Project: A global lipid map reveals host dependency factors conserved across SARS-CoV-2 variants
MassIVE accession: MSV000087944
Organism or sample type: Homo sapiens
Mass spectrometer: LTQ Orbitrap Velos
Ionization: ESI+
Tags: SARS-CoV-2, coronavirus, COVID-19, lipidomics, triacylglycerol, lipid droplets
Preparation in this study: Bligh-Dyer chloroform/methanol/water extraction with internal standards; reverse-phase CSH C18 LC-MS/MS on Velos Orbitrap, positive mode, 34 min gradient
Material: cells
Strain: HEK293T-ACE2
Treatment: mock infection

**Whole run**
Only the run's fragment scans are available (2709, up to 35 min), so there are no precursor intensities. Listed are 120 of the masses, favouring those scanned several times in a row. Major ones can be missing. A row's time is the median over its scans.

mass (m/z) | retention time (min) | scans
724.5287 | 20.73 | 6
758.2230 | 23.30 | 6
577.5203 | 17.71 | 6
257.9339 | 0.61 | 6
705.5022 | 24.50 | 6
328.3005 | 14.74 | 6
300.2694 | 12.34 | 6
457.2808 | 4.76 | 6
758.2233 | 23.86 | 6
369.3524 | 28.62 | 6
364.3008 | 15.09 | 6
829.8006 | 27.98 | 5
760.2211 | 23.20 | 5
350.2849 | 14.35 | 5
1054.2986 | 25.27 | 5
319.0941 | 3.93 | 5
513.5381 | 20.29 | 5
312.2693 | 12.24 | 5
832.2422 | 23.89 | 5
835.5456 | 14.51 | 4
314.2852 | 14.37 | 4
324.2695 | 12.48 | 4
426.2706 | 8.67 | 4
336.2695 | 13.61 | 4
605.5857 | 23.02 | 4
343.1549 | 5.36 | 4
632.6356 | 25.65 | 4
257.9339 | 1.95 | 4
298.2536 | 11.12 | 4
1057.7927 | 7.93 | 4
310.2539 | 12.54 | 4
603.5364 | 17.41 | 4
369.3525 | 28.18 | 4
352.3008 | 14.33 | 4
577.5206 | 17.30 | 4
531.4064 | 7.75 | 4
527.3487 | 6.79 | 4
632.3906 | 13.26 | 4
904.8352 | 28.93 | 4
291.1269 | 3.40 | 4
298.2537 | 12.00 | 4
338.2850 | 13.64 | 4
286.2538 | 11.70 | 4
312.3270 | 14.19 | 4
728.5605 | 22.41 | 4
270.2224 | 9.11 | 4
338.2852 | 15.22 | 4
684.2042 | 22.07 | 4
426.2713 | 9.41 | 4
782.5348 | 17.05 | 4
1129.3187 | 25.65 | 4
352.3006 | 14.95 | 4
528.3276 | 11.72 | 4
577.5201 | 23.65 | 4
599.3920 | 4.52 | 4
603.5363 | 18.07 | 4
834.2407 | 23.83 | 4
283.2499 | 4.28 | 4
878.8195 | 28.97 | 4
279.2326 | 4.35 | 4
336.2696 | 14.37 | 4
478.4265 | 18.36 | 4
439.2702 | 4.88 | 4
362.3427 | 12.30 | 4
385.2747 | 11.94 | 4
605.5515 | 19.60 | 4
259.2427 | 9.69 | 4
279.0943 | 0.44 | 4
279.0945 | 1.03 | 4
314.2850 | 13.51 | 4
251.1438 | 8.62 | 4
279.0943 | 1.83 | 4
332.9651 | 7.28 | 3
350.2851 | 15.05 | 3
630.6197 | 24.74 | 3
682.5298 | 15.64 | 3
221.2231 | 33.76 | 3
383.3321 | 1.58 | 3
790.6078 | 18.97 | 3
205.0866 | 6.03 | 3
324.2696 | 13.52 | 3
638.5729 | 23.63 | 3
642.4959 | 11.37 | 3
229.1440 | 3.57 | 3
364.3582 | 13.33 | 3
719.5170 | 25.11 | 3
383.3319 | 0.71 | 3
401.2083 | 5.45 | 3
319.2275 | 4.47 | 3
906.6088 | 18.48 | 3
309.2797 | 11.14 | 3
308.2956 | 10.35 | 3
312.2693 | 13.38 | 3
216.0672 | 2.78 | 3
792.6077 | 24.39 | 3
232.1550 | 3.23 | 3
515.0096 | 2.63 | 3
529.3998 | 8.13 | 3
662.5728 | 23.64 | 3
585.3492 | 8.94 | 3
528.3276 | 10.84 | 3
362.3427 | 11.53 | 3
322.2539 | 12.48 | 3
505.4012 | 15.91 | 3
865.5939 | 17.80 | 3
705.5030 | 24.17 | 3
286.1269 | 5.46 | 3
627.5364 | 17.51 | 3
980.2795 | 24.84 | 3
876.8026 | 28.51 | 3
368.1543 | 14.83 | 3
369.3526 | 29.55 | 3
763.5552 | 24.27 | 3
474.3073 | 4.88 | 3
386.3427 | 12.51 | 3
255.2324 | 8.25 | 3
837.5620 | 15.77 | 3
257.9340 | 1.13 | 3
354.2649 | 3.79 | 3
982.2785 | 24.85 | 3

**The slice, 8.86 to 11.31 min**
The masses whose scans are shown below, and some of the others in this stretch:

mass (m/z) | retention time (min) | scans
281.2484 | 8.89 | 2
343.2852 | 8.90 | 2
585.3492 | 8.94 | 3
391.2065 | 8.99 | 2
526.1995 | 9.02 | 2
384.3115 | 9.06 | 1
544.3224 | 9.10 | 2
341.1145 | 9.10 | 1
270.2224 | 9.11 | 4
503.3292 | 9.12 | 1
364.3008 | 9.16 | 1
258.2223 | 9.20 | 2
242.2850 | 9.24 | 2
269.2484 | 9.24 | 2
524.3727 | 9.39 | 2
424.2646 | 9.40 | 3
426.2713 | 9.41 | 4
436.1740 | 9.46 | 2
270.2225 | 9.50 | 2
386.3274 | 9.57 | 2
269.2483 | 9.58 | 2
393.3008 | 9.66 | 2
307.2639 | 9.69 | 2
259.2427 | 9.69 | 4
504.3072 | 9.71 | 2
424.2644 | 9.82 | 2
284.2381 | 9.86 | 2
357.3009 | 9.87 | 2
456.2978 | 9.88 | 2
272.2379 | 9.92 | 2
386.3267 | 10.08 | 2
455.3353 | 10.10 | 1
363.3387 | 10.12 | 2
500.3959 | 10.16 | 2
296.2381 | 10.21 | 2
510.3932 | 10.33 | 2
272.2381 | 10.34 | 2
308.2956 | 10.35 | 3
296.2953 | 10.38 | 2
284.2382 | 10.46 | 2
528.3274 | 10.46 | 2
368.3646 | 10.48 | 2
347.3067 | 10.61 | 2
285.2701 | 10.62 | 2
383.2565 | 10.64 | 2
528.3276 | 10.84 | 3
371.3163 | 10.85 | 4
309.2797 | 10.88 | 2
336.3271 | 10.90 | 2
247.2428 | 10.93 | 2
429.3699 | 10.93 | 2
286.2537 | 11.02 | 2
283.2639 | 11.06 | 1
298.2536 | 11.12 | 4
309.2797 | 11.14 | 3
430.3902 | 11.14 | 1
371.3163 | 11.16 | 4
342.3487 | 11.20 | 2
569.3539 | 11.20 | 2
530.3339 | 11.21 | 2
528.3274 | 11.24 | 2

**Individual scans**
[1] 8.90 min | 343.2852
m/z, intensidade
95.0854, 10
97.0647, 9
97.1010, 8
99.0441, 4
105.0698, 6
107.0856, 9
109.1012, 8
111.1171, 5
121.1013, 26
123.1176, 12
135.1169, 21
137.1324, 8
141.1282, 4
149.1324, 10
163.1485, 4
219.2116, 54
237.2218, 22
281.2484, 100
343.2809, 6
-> Tentatively 2-(2-hydroxyethoxy)ethyl (Z)-hexadec-9-enoate, CCCCCCC=CCCCCCCCC(=O)OCCOCCO or a related isomer (C20H38O4, [M+H]+). Confidence 0.61.
Fragment ions: 281.2484 C18H33O2+ loss of C2H6O2 | 237.2218 C16H29O+ loss of C4H10O3 | 163.1485 C12H19+ | 149.1324 C11H17+ | 141.1282 C9H17O+ | 137.1324 C10H17+ | 135.1169 C10H15+ | 123.1176 C9H15+ | 121.1013 C9H13+ | 111.1171 C8H15+ | 109.1012 C8H13+ | 107.0856 C8H11+ | 105.0698 C8H9+ | 99.0441 C5H7O2+ | 97.1010 C7H13+ | 97.0647 C6H9O+ | 95.0854 C7H11+

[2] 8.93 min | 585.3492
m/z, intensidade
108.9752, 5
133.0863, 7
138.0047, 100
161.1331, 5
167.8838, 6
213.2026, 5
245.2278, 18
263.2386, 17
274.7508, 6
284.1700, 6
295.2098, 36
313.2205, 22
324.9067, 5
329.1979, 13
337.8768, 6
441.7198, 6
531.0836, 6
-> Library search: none. No confident formula. By mass alone: 161.1331 C12H17+, 133.0863 C6H13O3+.

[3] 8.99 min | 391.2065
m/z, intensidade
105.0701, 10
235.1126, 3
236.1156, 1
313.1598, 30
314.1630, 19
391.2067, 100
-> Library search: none. Formula candidates: C21H31N2O3S+ 0.11. Mass differences fit C6H6 to 313.1598. By mass alone: 105.0701 C8H9+.

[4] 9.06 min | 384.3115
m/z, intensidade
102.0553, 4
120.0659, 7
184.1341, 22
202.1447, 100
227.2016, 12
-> The ion is C22H42NO4+. Confidence 0.98.
Fragment ions: 227.2016 C14H27O2+ loss of C8H15NO2 | 202.1447 C10H20NO3+ loss of C12H22O | 184.1341 C10H18NO2+ | 120.0659 C4H10NO3+ | 102.0553 C4H8NO2+

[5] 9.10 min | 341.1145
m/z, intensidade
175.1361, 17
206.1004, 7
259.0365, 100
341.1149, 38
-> Ion C19H21N2S2+, likely [M+H]+ of C19H20N2S2; structure open. Confidence 0.98.
Fragment ions: 341.1149 C19H21N2S2+ precursor | 259.0365 C13H11N2S2+ loss of C6H10 | 206.1004 C12H16NS+ loss of C7H5NS | 175.1361 C12H17N+•
Chance of each structure for C19H20N2S2 [M+H]+: c1ccc2sc(Sc3ccc(NC4CCCCC4)cc3)nc2c1 (in silico): 16% | none of these: 84%

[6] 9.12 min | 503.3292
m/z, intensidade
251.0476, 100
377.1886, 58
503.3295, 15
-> Ion C30H48O4P+, likely [M+H]+ of C30H47O4P; structure open. Confidence 0.80. Class: Organic phosphoric acids and derivatives.
Fragment ions: 503.3295 C30H48O4P+ precursor | 377.1886 C21H30O4P+ loss of C9H18 | 251.0476 C12H12O4P+
Chance of each structure for C30H47O4P [M+H]+: bis(4-nonylphenyl) hydrogen phosphate, CCCCCCCCCc1ccc(OP(=O)(O)Oc2ccc(CCCCCCCCC)cc2)cc1: 42% | bis[4-(6-methyloctan-3-yl)phenyl] hydrogen phosphate, CCC(C)CCC(CC)c1ccc(OP(=O)(O)Oc2ccc(C(CC)CCC(C)CC)cc2)cc1: 16% | dinonyl (2-phenylphenyl) phosphate, CCCCCCCCCOP(=O)(OCCCCCCCCC)Oc1ccccc1-c1ccccc1: 11% | octadecyl diphenyl phosphate, CCCCCCCCCCCCCCCCCCOP(=O)(Oc1ccccc1)Oc1ccccc1: 4% | none of these: 27%

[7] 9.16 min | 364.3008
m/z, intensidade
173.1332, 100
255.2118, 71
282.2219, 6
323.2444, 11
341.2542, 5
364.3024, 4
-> Tentative composition C26H38N+. Confidence 0.84.
Fragment ions: 364.3024 C26H38N+ precursor | 282.2219 C20H28N+ loss of C6H10 | 255.2118 C19H27+ loss of C7H11N | 173.1332 C13H17+ loss of C13H21N

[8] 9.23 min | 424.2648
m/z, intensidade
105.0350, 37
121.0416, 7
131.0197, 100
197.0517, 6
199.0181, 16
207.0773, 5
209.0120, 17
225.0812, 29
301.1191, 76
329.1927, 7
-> The ion is C30H34NO+. This scan alone may not settle the call. Some main peaks are unassigned, so the spectrum may be mixed.

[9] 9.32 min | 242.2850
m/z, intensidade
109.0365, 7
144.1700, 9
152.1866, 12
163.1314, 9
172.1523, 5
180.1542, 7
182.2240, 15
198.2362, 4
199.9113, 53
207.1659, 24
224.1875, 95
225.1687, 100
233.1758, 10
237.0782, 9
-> Tentative composition C16H36N+. Some main peaks are unassigned, so the spectrum may be mixed.

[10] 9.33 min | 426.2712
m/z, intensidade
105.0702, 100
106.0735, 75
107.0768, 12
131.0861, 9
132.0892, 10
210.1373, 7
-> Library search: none. No confident formula. By mass alone: 131.0861 C10H11+, 105.0702 C8H9+.

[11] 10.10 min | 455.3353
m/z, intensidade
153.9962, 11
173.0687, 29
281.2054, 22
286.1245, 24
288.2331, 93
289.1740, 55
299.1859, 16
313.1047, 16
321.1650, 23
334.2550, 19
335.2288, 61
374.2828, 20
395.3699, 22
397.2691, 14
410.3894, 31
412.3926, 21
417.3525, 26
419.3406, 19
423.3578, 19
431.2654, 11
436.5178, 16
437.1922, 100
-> Tentative composition C24H48NaO6+. Another ion of the same compound would help confirm this.

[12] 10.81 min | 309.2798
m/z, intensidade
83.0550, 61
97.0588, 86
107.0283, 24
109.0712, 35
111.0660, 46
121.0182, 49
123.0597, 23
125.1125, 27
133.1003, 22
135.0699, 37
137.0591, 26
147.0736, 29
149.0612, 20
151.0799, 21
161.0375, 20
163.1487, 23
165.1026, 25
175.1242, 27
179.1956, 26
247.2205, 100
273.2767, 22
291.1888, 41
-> Tentative composition C20H37O2+. Some main peaks are unassigned, so the spectrum may be mixed.

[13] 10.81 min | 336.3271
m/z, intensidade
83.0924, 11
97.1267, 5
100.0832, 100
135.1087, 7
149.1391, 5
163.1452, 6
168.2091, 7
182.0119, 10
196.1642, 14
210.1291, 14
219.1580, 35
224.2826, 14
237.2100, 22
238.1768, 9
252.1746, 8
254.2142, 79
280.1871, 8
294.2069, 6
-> Tentative composition C22H42NO+. This scan alone may not settle the call. Some main peaks are unassigned, so the spectrum may be mixed.

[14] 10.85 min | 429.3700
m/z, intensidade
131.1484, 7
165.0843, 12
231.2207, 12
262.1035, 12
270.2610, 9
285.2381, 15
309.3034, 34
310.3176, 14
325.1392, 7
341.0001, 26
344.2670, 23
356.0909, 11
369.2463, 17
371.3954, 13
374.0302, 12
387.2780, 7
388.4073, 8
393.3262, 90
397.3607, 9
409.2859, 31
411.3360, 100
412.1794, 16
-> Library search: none. Formula candidates: C24H49N2O4+ 0.19.

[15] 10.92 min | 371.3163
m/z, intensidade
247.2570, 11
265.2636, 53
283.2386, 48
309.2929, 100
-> Tentative composition C22H43O4+. This scan alone may not settle the call. Some main peaks are unassigned, so the spectrum may be mixed.

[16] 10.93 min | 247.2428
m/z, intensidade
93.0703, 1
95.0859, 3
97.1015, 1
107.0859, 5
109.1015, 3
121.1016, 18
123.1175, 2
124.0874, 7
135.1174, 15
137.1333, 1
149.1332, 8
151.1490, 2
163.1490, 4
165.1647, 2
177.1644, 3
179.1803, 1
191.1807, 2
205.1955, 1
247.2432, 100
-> The ion is C18H31+. Confidence 1.00.
Fragment ions: 247.2432 C18H31+ precursor | 205.1955 C15H25+ loss of C3H6 | 191.1807 C14H23+ loss of C4H8 | 179.1803 C13H23+ loss of C5H8 | 177.1644 C13H21+ loss of C5H10 | 165.1647 C12H21+ loss of C6H10 | 163.1490 C12H19+ loss of C6H12 | 151.1490 C11H19+ loss of C7H12 | 149.1332 C11H17+ loss of C7H14 | 137.1333 C10H17+ loss of C8H14 | 135.1174 C10H15+ loss of C8H16 | 123.1175 C9H15+ loss of C9H16 | 121.1016 C9H13+ loss of C9H18 | 109.1015 C8H13+ loss of C10H18 | 107.0859 C8H11+ loss of C10H20 | 97.1015 C7H13+ loss of C11H18 | 95.0859 C7H11+ loss of C11H20 | 93.0703 C7H9+ loss of C11H22

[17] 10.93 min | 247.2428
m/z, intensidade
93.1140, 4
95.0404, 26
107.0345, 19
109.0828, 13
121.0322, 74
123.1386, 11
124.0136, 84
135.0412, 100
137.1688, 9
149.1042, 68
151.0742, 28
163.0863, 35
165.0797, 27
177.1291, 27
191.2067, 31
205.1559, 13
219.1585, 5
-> The ion is C18H31+. This scan alone may not settle the call. Some main peaks are unassigned, so the spectrum may be mixed.

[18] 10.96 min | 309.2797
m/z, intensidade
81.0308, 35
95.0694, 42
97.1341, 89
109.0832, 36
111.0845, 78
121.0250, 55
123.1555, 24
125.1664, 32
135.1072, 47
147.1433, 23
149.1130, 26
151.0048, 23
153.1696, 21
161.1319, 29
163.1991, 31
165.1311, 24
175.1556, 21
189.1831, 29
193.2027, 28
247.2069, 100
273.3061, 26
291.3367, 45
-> Tentative composition C20H37O2+. Some main peaks are unassigned, so the spectrum may be mixed.

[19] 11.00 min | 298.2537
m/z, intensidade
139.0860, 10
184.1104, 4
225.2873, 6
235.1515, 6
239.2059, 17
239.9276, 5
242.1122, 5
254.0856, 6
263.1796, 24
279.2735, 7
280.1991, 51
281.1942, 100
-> Tentative composition C21H32N+. This scan alone may not settle the call. Some main peaks are unassigned, so the spectrum may be mixed.

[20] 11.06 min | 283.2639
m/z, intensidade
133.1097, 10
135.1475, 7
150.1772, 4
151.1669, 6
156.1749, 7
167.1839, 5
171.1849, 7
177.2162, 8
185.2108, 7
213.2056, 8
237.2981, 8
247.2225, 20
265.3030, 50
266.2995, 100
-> Tentative composition C18H35O2+. Some main peaks are unassigned, so the spectrum may be mixed.

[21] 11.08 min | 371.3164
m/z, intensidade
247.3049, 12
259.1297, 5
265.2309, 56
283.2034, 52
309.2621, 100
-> The ion is C22H43O4+. This scan alone may not settle the call. Some main peaks are unassigned, so the spectrum may be mixed.

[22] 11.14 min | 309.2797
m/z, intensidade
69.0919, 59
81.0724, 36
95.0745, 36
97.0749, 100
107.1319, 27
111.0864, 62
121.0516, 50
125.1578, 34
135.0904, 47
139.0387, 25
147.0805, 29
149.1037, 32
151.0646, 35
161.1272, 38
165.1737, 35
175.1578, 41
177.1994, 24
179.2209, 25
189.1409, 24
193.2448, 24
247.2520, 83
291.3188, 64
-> Tentative composition C20H37O2+. Some main peaks are unassigned, so the spectrum may be mixed.

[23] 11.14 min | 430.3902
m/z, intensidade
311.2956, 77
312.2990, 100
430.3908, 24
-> The ion is C25H52NO4+.

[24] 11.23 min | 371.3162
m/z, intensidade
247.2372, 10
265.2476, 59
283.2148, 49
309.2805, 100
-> Tentative composition C22H43O4+. Some main peaks are unassigned, so the spectrum may be mixed.

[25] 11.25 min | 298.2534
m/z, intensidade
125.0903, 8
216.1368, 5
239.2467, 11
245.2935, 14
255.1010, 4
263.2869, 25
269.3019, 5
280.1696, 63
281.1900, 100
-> The ion is C21H32N+. This scan alone may not settle the call. Some main peaks are unassigned, so the spectrum may be mixed.

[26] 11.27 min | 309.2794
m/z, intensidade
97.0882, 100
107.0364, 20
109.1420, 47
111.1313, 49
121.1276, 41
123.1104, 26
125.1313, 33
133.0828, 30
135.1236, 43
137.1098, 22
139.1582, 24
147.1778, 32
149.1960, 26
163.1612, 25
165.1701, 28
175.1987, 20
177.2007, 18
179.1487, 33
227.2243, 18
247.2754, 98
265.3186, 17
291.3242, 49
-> The ion is C20H37O2+. This scan alone may not settle the call. Some main peaks are unassigned, so the spectrum may be mixed.

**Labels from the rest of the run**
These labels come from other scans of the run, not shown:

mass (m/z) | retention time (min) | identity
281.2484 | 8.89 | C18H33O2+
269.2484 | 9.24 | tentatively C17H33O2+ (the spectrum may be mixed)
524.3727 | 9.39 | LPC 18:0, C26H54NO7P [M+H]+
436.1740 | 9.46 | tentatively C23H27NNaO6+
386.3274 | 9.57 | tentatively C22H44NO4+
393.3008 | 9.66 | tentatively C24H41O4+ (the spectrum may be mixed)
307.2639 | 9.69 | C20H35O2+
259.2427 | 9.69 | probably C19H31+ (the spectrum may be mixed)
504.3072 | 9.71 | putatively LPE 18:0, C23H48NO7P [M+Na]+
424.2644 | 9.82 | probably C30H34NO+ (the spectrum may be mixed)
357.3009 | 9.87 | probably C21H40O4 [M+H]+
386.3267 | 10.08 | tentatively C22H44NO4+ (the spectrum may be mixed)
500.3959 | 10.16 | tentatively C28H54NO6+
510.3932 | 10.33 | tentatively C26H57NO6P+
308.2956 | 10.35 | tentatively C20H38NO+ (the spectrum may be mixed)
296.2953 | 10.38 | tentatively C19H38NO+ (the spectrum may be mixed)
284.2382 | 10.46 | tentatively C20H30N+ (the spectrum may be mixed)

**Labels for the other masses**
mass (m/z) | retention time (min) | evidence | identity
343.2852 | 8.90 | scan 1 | tentatively 2-(2-hydroxyethoxy)ethyl (Z)-hexadec-9-enoate or an isomer, C20H38O4 [M+H]+, usually a lab contaminant
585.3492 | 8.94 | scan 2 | unknown
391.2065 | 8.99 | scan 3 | unknown
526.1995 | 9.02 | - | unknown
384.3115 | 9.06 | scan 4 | C22H42NO4+
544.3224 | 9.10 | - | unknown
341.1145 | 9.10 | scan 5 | probably C19H20N2S2 [M+H]+
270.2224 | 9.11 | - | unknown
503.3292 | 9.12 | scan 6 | probably C30H47O4P [M+H]+
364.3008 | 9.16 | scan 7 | tentatively C26H38N+
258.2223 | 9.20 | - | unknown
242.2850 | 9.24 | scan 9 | tentatively C16H36N+ (the spectrum may be mixed)
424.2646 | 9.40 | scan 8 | probably C30H34NO+ (the spectrum may be mixed)
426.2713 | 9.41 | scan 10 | unknown
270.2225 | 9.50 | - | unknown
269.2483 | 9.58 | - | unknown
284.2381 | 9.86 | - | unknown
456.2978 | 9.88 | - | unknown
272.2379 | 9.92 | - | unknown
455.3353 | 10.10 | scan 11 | tentatively C24H48NaO6+
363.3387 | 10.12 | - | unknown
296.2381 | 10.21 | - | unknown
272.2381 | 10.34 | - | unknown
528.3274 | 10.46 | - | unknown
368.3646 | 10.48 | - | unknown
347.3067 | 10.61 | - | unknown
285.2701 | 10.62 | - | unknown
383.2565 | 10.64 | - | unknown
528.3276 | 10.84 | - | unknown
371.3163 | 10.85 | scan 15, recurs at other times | tentatively C22H43O4+ (the spectrum may be mixed) (perhaps background, or a peak's tail)
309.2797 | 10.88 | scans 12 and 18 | tentatively C20H37O2+ (the spectrum may be mixed)
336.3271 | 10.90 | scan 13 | tentatively C22H42NO+ (the spectrum may be mixed)
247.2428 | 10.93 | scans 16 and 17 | C18H31+
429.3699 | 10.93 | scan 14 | unknown
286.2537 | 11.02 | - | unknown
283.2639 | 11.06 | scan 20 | tentatively C18H35O2+ (the spectrum may be mixed)
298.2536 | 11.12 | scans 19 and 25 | tentatively C21H32N+ (the spectrum may be mixed)
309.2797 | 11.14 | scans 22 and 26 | tentatively C20H37O2+ (the spectrum may be mixed)
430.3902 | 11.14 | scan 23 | probably C25H52NO4+
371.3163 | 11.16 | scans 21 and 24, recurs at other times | probably C22H43O4+ (the spectrum may be mixed) (perhaps background, or a peak's tail)
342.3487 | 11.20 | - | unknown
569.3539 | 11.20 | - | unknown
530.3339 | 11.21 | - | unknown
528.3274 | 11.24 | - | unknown